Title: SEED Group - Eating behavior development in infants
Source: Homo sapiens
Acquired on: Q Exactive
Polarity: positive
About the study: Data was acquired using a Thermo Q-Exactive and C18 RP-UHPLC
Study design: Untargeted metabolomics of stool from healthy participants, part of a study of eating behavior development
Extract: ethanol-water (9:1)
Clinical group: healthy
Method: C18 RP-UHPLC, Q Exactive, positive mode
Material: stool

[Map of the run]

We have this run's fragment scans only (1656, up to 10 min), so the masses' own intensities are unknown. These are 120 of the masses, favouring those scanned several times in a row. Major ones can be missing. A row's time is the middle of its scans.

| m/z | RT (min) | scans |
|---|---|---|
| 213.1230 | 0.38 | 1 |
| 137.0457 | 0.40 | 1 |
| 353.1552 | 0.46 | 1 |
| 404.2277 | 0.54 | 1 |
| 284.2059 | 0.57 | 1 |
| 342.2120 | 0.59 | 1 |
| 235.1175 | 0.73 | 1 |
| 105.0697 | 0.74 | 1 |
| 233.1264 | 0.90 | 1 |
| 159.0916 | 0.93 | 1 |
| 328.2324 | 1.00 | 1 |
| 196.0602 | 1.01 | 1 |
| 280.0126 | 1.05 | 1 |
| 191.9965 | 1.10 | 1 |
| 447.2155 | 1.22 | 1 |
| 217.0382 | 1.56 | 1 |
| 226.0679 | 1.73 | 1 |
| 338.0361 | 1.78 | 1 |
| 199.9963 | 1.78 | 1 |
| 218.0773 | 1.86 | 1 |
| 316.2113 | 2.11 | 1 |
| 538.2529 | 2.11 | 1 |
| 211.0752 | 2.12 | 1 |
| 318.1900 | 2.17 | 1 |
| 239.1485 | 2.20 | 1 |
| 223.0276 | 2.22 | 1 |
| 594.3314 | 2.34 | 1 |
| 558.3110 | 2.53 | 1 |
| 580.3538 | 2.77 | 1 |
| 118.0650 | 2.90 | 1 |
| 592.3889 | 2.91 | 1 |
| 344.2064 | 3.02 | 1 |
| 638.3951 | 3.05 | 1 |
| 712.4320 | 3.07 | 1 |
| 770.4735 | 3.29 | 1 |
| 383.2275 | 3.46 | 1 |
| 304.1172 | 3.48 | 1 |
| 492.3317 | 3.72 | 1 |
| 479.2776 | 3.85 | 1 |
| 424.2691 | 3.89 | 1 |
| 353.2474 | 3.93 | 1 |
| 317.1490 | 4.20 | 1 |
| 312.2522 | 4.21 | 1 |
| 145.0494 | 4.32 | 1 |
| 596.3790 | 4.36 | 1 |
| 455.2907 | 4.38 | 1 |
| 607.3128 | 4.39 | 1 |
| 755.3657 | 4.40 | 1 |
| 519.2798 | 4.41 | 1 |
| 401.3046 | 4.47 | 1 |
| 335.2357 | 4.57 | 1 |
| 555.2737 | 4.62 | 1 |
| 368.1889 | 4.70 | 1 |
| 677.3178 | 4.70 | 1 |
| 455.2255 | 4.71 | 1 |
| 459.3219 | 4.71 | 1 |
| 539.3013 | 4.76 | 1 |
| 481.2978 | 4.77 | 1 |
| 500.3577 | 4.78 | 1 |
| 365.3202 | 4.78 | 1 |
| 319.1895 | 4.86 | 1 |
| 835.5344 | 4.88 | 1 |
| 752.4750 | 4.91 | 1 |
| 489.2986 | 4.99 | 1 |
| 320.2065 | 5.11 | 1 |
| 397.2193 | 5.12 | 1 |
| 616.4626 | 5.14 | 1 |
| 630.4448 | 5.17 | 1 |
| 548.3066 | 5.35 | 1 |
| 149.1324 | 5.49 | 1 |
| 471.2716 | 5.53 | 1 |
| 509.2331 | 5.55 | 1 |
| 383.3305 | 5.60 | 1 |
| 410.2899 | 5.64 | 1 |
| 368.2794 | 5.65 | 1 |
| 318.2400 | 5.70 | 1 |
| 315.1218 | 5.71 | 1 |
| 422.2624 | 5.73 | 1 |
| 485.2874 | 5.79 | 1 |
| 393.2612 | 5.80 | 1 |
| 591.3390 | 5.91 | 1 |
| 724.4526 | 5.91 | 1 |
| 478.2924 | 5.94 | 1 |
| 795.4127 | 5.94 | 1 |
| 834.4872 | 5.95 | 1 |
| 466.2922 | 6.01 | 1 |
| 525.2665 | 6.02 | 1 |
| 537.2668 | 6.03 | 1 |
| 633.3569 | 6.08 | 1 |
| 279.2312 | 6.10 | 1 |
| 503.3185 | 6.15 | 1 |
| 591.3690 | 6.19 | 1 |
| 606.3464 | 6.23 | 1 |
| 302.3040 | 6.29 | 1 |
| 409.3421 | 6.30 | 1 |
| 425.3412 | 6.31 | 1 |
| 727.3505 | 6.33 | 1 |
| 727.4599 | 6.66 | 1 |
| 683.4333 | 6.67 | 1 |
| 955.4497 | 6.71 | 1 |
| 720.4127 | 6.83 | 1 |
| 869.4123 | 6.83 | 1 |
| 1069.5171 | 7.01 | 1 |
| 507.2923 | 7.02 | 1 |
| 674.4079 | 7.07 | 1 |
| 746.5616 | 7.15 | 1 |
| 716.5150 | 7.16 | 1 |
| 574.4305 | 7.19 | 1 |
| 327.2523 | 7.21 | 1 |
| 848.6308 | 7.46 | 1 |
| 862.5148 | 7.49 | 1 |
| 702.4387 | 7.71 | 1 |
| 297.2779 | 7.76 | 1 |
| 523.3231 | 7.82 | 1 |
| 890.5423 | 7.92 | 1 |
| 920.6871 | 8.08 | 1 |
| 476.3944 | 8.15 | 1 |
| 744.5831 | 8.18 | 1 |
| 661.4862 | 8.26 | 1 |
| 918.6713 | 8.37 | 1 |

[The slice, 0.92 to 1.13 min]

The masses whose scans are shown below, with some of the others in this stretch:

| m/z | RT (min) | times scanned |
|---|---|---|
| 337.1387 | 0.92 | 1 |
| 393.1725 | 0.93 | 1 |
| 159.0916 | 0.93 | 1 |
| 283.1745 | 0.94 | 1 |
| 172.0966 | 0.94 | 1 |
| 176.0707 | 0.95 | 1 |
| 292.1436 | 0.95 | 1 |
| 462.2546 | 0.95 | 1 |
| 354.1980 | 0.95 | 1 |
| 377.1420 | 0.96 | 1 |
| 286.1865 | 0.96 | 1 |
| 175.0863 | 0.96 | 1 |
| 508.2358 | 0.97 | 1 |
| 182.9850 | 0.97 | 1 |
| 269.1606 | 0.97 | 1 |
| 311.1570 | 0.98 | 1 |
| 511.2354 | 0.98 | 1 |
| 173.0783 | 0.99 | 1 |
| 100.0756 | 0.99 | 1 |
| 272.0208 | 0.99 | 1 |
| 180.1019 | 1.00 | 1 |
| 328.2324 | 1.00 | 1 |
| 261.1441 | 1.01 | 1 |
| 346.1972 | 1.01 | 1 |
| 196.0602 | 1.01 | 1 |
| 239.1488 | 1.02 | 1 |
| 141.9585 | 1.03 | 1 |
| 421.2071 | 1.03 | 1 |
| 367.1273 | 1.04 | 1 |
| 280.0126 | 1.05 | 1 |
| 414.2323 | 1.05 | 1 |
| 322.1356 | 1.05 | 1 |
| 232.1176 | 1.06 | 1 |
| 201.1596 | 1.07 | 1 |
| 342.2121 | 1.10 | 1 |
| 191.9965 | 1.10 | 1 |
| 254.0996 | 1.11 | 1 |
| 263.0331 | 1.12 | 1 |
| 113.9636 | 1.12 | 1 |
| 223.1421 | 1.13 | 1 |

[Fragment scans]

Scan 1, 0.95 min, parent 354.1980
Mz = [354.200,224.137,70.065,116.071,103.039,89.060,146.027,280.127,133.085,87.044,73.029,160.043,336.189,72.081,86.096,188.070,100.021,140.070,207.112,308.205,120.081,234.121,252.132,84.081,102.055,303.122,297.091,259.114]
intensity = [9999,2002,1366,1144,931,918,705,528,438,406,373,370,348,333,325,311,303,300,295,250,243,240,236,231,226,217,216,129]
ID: Best ion formula, uncertain: C15H29N3NaO5+. This ion alone may not settle the call. Estimated probability 0.53.
Annotated peaks:
354.200 precursor
336.189 C15H27N3NaO4+
280.127 C11H19N3NaO4+
252.132 C10H19N3NaO3+
234.121 C10H17N3NaO2+
224.137 C9H19N3NaO2+
188.070 C11H10NO2+
140.070 C7H10NO2+
120.081 C8H10N+
116.071 C5H10NO2+
103.039 C4H7O3+
102.055 C4H8NO2+
89.060 C4H9O2+
87.044 C4H7O2+
86.096 C5H12N+
84.081 C5H10N+
73.029 C3H5O2+
72.081 C4H10N+
70.065 C4H8N+

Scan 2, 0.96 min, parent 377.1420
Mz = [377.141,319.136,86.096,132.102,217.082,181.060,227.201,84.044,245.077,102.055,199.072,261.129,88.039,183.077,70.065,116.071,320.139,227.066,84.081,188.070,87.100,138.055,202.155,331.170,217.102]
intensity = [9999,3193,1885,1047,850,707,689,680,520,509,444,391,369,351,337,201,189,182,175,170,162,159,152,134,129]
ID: Low-mass fragments fit 132.102 C6H14NO2+, 116.071 C5H10NO2+, 102.055 C4H8NO2+, 88.039 C3H6NO2+, 86.096 C5H12N+, 84.081 C5H10N+, 84.044 C4H6NO+, 70.065 C4H8N+.

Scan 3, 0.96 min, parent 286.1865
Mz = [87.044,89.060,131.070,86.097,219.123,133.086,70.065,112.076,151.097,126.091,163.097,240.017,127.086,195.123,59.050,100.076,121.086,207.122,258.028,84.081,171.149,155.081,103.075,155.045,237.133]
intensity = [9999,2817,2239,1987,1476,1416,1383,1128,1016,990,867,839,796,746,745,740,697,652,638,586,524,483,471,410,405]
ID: Likely formula C11H24O7 ([M+NH4]+, ion C11H28NO7+). Estimated probability 0.88.
Chance of each structure for C11H24O7 [M+NH4]+:
COC(O)COCCOCCOCCOCCO (0.11)
none of these (0.89)
Annotated peaks:
237.133 C10H21O6+
219.123 C10H19O5+
207.122 C9H19O5+
195.123 C8H19O5+
151.097 C6H15O4+
131.070 C6H11O3+
121.086 C5H13O3+
103.075 C5H11O2+
89.060 C4H9O2+
87.044 C4H7O2+
59.050 C3H7O+

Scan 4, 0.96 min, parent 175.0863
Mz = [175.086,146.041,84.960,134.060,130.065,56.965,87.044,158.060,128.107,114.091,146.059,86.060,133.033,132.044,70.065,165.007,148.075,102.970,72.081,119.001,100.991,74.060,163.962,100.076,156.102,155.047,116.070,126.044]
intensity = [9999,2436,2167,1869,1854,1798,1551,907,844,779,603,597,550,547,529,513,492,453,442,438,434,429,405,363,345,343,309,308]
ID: Best ion formula, uncertain: C10H11N2O+.

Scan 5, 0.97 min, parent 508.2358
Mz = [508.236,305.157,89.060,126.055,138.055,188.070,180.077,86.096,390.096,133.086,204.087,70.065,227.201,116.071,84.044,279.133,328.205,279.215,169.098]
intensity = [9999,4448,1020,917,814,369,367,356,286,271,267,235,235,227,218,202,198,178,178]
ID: Likely formula C20H39NO12 ([M+Na]+, ion C20H39NNaO12+). This scan alone may not settle the call. Estimated probability 0.75.
Chance of each structure for C20H39NO12 [M+Na]+:
CC(=O)NC1C(OCCOCCOCCOCCOCCOCCO)OC(CO)C(O)C1O (in silico) (0.17)
none of these (0.83)
Annotated peaks:
508.236 precursor
305.157 C12H26NaO7+
227.201 C14H27O2+
204.087 C8H14NO5+
188.070 C11H10NO2+
138.055 C7H8NO2+
126.055 C6H8NO2+
116.071 C5H10NO2+
89.060 C4H9O2+
86.096 C5H12N+
84.044 C4H6NO+
70.065 C4H8N+

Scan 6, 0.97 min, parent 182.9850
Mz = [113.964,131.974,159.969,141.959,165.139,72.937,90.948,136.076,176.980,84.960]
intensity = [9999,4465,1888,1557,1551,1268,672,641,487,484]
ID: Reads as inorganic or metal-containing ion. Estimated probability 0.80.

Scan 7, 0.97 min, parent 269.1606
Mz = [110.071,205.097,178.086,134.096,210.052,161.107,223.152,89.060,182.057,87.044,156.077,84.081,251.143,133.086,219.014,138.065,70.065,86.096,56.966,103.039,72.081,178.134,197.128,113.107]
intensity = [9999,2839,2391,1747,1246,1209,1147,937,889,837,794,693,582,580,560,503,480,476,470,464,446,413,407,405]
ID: Likely Histidinyl-Isoleucine, CCC(C)C(NC(=O)C(N)Cc1c[nH]cn1)C(=O)O or a close isomer (C12H20N4O3, [M+H]+). Estimated probability 0.74. Likely class: Carboxylic acids and derivatives.
Chance of each structure for C12H20N4O3 [M+H]+:
Histidinyl-Isoleucine, CCC(C)C(NC(=O)C(N)Cc1c[nH]cn1)C(=O)O (0.22)
Histidinyl-Leucine, CC(C)CC(NC(=O)C(N)Cc1c[nH]cn1)C(=O)O (0.11)
none of these (0.67)
Annotated peaks:
205.097 C11H13N2O2+
197.128 C10H17N2O2+
178.134 C10H16N3+
178.086 C10H12NO2+
161.107 C10H13N2+
156.077 C6H10N3O2+
138.065 C6H8N3O+
134.096 C9H12N+
113.107 C6H13N2+
110.071 C5H8N3+
103.039 C4H7O3+
87.044 C4H7O2+
86.096 C5H12N+
84.081 C5H10N+
72.081 C4H10N+
70.065 C4H8N+

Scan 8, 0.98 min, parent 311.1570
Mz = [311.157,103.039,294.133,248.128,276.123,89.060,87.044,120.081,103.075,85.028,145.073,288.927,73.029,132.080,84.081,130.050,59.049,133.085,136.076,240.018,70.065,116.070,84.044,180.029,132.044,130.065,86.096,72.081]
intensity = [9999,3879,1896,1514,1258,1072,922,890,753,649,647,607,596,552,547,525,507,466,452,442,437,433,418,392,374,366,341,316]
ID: Likely formula C13H24N2O5 ([M+Na]+, ion C13H24N2NaO5+). Estimated probability 0.83. Likely class: Carboxylic acids and derivatives. This ion alone may not settle the call.
Annotated peaks:
311.157 precursor
145.073 C7H10N2Na+
136.076 C8H10NO+
132.080 C9H10N+
132.044 C8H6NO+
130.065 C9H8N+
130.050 C5H8NO3+
120.081 C8H10N+
116.070 C5H10NO2+
103.075 C5H11O2+
103.039 C4H7O3+
89.060 C4H9O2+
87.044 C4H7O2+
86.096 C5H12N+
85.028 C4H5O2+
84.081 C5H10N+
84.044 C4H6NO+
73.029 C3H5O2+
72.081 C4H10N+
70.065 C4H8N+
59.049 C3H7O+

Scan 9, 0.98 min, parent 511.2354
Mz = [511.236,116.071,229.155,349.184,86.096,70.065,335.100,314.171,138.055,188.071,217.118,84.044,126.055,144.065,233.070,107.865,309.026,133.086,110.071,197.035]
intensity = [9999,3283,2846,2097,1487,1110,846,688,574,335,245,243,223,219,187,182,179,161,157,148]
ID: Precursor loses C6H10O5 to 349.184. Low-mass fragments fit 144.065 C6H10NO3+, 138.055 C7H8NO2+, 126.055 C6H8NO2+, 116.071 C5H10NO2+, 86.096 C5H12N+, 84.044 C4H6NO+, 70.065 C4H8N+.

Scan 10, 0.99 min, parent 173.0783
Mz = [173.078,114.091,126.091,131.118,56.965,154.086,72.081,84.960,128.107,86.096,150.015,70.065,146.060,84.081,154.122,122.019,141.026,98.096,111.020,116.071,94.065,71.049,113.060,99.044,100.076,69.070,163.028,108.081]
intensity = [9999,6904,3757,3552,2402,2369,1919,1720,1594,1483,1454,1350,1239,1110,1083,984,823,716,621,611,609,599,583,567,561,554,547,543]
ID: Low-mass fragments fit 116.071 C5H10NO2+, 108.081 C7H10N+, 100.076 C5H10NO+, 99.044 C5H7O2+, 94.065 C6H8N+, 70.065 C4H8N+.

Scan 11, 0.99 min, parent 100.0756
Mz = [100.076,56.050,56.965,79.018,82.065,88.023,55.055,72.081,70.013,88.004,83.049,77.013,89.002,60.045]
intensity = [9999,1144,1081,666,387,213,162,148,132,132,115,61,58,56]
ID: The ion is C5H10NO+. Possibly formed in the source.

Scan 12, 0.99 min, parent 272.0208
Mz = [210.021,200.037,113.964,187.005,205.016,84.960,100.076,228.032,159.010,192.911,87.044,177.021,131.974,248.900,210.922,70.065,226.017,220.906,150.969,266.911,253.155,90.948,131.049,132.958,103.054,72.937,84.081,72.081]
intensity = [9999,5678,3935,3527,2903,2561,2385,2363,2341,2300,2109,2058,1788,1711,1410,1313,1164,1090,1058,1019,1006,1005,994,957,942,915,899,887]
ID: Precursor loses CO2 to 228.032. Low-mass fragments fit 103.054 C8H7+, 87.044 C4H7O2+, 70.065 C4H8N+.

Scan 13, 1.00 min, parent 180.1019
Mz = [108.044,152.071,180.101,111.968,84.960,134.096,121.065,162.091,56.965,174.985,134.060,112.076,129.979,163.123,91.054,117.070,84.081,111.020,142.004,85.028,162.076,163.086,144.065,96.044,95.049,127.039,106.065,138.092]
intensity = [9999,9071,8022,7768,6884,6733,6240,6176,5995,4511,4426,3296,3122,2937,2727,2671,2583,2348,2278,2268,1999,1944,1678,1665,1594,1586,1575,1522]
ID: Likely formula C10H13NO2 ([M+H]+, ion C10H14NO2+). Estimated probability 0.76.
Annotated peaks:
180.101 precursor
162.091 C10H12NO+
152.071 C8H10NO2+
138.092 C8H12NO+
134.096 C9H12N+
134.060 C8H8NO+
121.065 C8H9O+
117.070 C9H9+
112.076 C6H10NO+
108.044 C6H6NO+
106.065 C7H8N+
96.044 C5H6NO+
95.049 C6H7O+
91.054 C7H7+
85.028 C4H5O2+
84.081 C5H10N+

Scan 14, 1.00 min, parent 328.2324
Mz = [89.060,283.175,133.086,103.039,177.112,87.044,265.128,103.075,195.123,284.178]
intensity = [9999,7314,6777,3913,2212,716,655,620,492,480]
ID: Likely formula C14H30O7 ([M+NH4]+, ion C14H34NO7+). Estimated probability 0.89. Likely class: Organooxygen compounds.
Chance of each structure for C14H30O7 [M+NH4]+:
CCOCCOCCOCCOCCOCCOCCO (0.38)
CCC(O)COCCOCCOCCOCCOCCO (0.04)
none of these (0.58)
Annotated peaks:
283.175 C12H27O7+
195.123 C8H19O5+
177.112 C8H17O4+
103.075 C5H11O2+
103.039 C4H7O3+
89.060 C4H9O2+
87.044 C4H7O2+

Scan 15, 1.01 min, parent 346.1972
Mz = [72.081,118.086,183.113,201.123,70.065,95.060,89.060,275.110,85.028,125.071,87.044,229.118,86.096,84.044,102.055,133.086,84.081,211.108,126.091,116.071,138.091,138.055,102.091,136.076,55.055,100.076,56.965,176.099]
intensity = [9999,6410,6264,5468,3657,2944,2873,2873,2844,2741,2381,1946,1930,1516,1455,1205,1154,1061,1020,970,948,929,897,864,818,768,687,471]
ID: Likely formula C15H27N3O6 ([M+H]+, ion C15H28N3O6+). This scan alone may not settle the call. Estimated probability 0.85.
Chance of each structure for C15H27N3O6 [M+H]+:
Glu-Val-Val, CC(C)C(NC(=O)C(NC(=O)C(N)CCC(=O)O)C(C)C)C(=O)O (0.39)
Leu-Asp-Val, CC(C)CC(N)C(=O)NC(CC(=O)O)C(=O)NC(C(=O)O)C(C)C (0.04)
Asp-Leu-Val, CC(C)CC(NC(=O)C(N)CC(=O)O)C(=O)NC(C(=O)O)C(C)C (0.04)
none of these (0.53)
Annotated peaks:
229.118 C10H17N2O4+
211.108 C10H15N2O3+
201.123 C9H17N2O3+
183.113 C9H15N2O2+
138.091 C8H12NO+
138.055 C7H8NO2+
136.076 C8H10NO+
126.091 C7H12NO+
125.071 C6H9N2O+
118.086 C5H12NO2+
116.071 C5H10NO2+
102.091 C5H12NO+
102.055 C4H8NO2+
100.076 C5H10NO+
95.060 C5H7N2+
89.060 C4H9O2+
87.044 C4H7O2+
86.096 C5H12N+
85.028 C4H5O2+
84.081 C5H10N+
84.044 C4H6NO+
72.081 C4H10N+
70.065 C4H8N+
55.055 C4H7+

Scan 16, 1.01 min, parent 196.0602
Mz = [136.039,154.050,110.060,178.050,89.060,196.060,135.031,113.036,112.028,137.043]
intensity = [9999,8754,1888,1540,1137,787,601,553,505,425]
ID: Likely formula C9H9NO4 ([M+H]+, ion C9H10NO4+). Estimated probability 0.97. Likely class: Benzene and substituted derivatives.
Chance of each structure for C9H9NO4 [M+H]+:
3-Acetamido-4-hydroxybenzoic acid, CC(=O)Nc1cc(C(=O)O)ccc1O (0.13)
none of these (0.87)
Annotated peaks:
196.060 precursor
178.050 C9H8NO3+
154.050 C7H8NO3+
136.039 C7H6NO2+
110.060 C6H8NO+

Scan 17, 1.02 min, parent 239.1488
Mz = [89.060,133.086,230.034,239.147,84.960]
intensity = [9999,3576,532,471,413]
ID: [M+H]+ of C10H22O6, probably pentaethylene glycol, OCCOCCOCCOCCOCCO. Estimated probability 0.83. Likely class: Organooxygen compounds.
Chance of each structure for C10H22O6 [M+H]+:
pentaethylene glycol, OCCOCCOCCOCCOCCO (0.83)
none of these (0.17)
Annotated peaks:
239.147 precursor
89.060 C4H9O2+ (*CCOCCO)

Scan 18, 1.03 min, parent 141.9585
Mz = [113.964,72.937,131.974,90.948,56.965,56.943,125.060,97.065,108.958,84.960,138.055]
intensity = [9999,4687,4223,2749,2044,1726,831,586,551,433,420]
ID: Reads as inorganic or metal-containing ion. Estimated probability 0.80.

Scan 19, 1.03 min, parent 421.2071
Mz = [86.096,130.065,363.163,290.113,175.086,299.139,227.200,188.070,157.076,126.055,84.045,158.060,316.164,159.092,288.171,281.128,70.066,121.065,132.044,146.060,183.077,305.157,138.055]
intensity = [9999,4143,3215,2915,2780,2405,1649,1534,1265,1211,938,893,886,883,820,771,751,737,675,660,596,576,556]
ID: Low-mass fragments fit 159.092 C10H11N2+, 157.076 C10H9N2+, 138.055 C7H8NO2+, 130.065 C9H8N+, 126.055 C6H8NO2+, 121.065 C8H9O+, 86.096 C5H12N+, 84.045 C4H6NO+, 70.066 C4H8N+.

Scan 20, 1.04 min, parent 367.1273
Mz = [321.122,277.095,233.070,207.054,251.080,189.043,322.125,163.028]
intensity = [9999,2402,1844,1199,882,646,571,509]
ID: Ranked ion formulas (unconfirmed): C12H23N4O7S+, score 0.45. Precursor loses CH2O2 to 321.122.

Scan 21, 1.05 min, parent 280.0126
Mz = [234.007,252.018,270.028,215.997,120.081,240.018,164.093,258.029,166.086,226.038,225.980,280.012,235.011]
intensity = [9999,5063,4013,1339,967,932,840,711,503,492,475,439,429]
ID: Best ion formula, uncertain: C9H14NO3S3+. Estimated probability 0.57.
Annotated peaks:
280.012 precursor
252.018 C8H14NO2S3+
234.007 C8H12NOS3+
215.997 C8H10NS3+
120.081 C8H10N+

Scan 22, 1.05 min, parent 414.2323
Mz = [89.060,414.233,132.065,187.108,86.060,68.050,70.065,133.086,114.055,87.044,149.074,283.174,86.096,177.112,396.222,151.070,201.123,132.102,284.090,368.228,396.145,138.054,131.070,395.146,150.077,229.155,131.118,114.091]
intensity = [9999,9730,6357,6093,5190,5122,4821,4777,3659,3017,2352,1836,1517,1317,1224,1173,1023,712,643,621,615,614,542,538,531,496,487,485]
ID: Best ion formula, uncertain: C17H36NO10+. Estimated probability 0.56.
Annotated peaks:
414.233 precursor
396.222 C17H34NO9+
368.228 C16H34NO8+
283.174 C12H27O7+
177.112 C8H17O4+
138.054 C7H8NO2+
132.102 C6H14NO2+
132.065 C5H10NO3+
131.070 C6H11O3+
114.091 C6H12NO+
114.055 C5H8NO2+
89.060 C4H9O2+
87.044 C4H7O2+
86.096 C5H12N+
86.060 C4H8NO+
70.065 C4H8N+
68.050 C4H6N+

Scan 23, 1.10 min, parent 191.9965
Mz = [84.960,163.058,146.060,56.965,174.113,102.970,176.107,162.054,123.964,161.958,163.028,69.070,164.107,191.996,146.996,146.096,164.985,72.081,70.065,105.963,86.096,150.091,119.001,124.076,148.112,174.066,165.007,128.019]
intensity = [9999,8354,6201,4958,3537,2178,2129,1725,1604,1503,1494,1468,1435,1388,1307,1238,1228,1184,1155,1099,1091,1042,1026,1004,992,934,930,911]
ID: Precursor loses HCN to 164.985.

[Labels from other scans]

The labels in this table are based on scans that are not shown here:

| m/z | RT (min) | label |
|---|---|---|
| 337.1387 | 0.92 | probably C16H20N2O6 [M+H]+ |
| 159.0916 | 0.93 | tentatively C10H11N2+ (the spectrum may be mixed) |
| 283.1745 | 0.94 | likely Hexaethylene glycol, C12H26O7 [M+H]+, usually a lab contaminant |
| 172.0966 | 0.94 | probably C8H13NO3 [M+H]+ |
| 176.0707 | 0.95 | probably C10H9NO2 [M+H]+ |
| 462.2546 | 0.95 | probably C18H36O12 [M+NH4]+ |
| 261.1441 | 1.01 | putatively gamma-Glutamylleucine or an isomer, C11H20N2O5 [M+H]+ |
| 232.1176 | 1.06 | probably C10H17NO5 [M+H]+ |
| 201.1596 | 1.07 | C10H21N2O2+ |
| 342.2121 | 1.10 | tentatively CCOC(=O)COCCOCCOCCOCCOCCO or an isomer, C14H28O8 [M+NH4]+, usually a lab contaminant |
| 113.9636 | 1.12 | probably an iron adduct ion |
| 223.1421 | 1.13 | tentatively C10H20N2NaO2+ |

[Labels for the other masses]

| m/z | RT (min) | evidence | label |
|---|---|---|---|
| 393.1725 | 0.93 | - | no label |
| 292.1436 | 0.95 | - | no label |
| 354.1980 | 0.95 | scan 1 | tentatively C15H29N3NaO5+ |
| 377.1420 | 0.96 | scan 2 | no label |
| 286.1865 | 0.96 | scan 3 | probably C11H24O7 [M+NH4]+ |
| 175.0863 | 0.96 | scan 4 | tentatively C10H11N2O+ |
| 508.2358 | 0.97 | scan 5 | probably C20H39NO12 [M+Na]+ |
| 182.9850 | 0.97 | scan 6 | probably an inorganic or metal-containing ion |
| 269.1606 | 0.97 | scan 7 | likely Histidinyl-Isoleucine or an isomer, C12H20N4O3 [M+H]+ |
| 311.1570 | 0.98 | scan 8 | probably C13H24N2O5 [M+Na]+ |
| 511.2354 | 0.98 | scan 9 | no label |
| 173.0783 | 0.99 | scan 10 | no label |
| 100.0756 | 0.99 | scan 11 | probably C5H10NO+ |
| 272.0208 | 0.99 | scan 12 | no label |
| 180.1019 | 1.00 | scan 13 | probably C10H13NO2 [M+H]+ |
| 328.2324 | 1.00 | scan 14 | probably C14H30O7 [M+NH4]+ |
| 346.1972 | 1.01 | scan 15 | probably C15H27N3O6 [M+H]+ |
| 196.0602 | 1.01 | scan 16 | probably C9H9NO4 [M+H]+ |
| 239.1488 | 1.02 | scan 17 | likely pentaethylene glycol, C10H22O6 [M+H]+, usually a lab contaminant |
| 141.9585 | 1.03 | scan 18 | probably an inorganic or metal-containing ion |
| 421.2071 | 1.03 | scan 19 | no label |
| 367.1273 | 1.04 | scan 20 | no label |
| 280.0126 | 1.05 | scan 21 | tentatively C9H14NO3S3+ |
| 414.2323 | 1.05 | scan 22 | tentatively C17H36NO10+ |
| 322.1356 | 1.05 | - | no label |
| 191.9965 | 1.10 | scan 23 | no label |
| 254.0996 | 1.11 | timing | probably [M+Na]+ of the molecule that gives 232.1176 (C10H17NO5) |
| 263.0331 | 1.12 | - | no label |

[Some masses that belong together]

- At 1.06 min, 2 masses probably come from one molecule, C10H17NO5: 232.1176 [M+H]+ and 254.0996 [M+Na]+.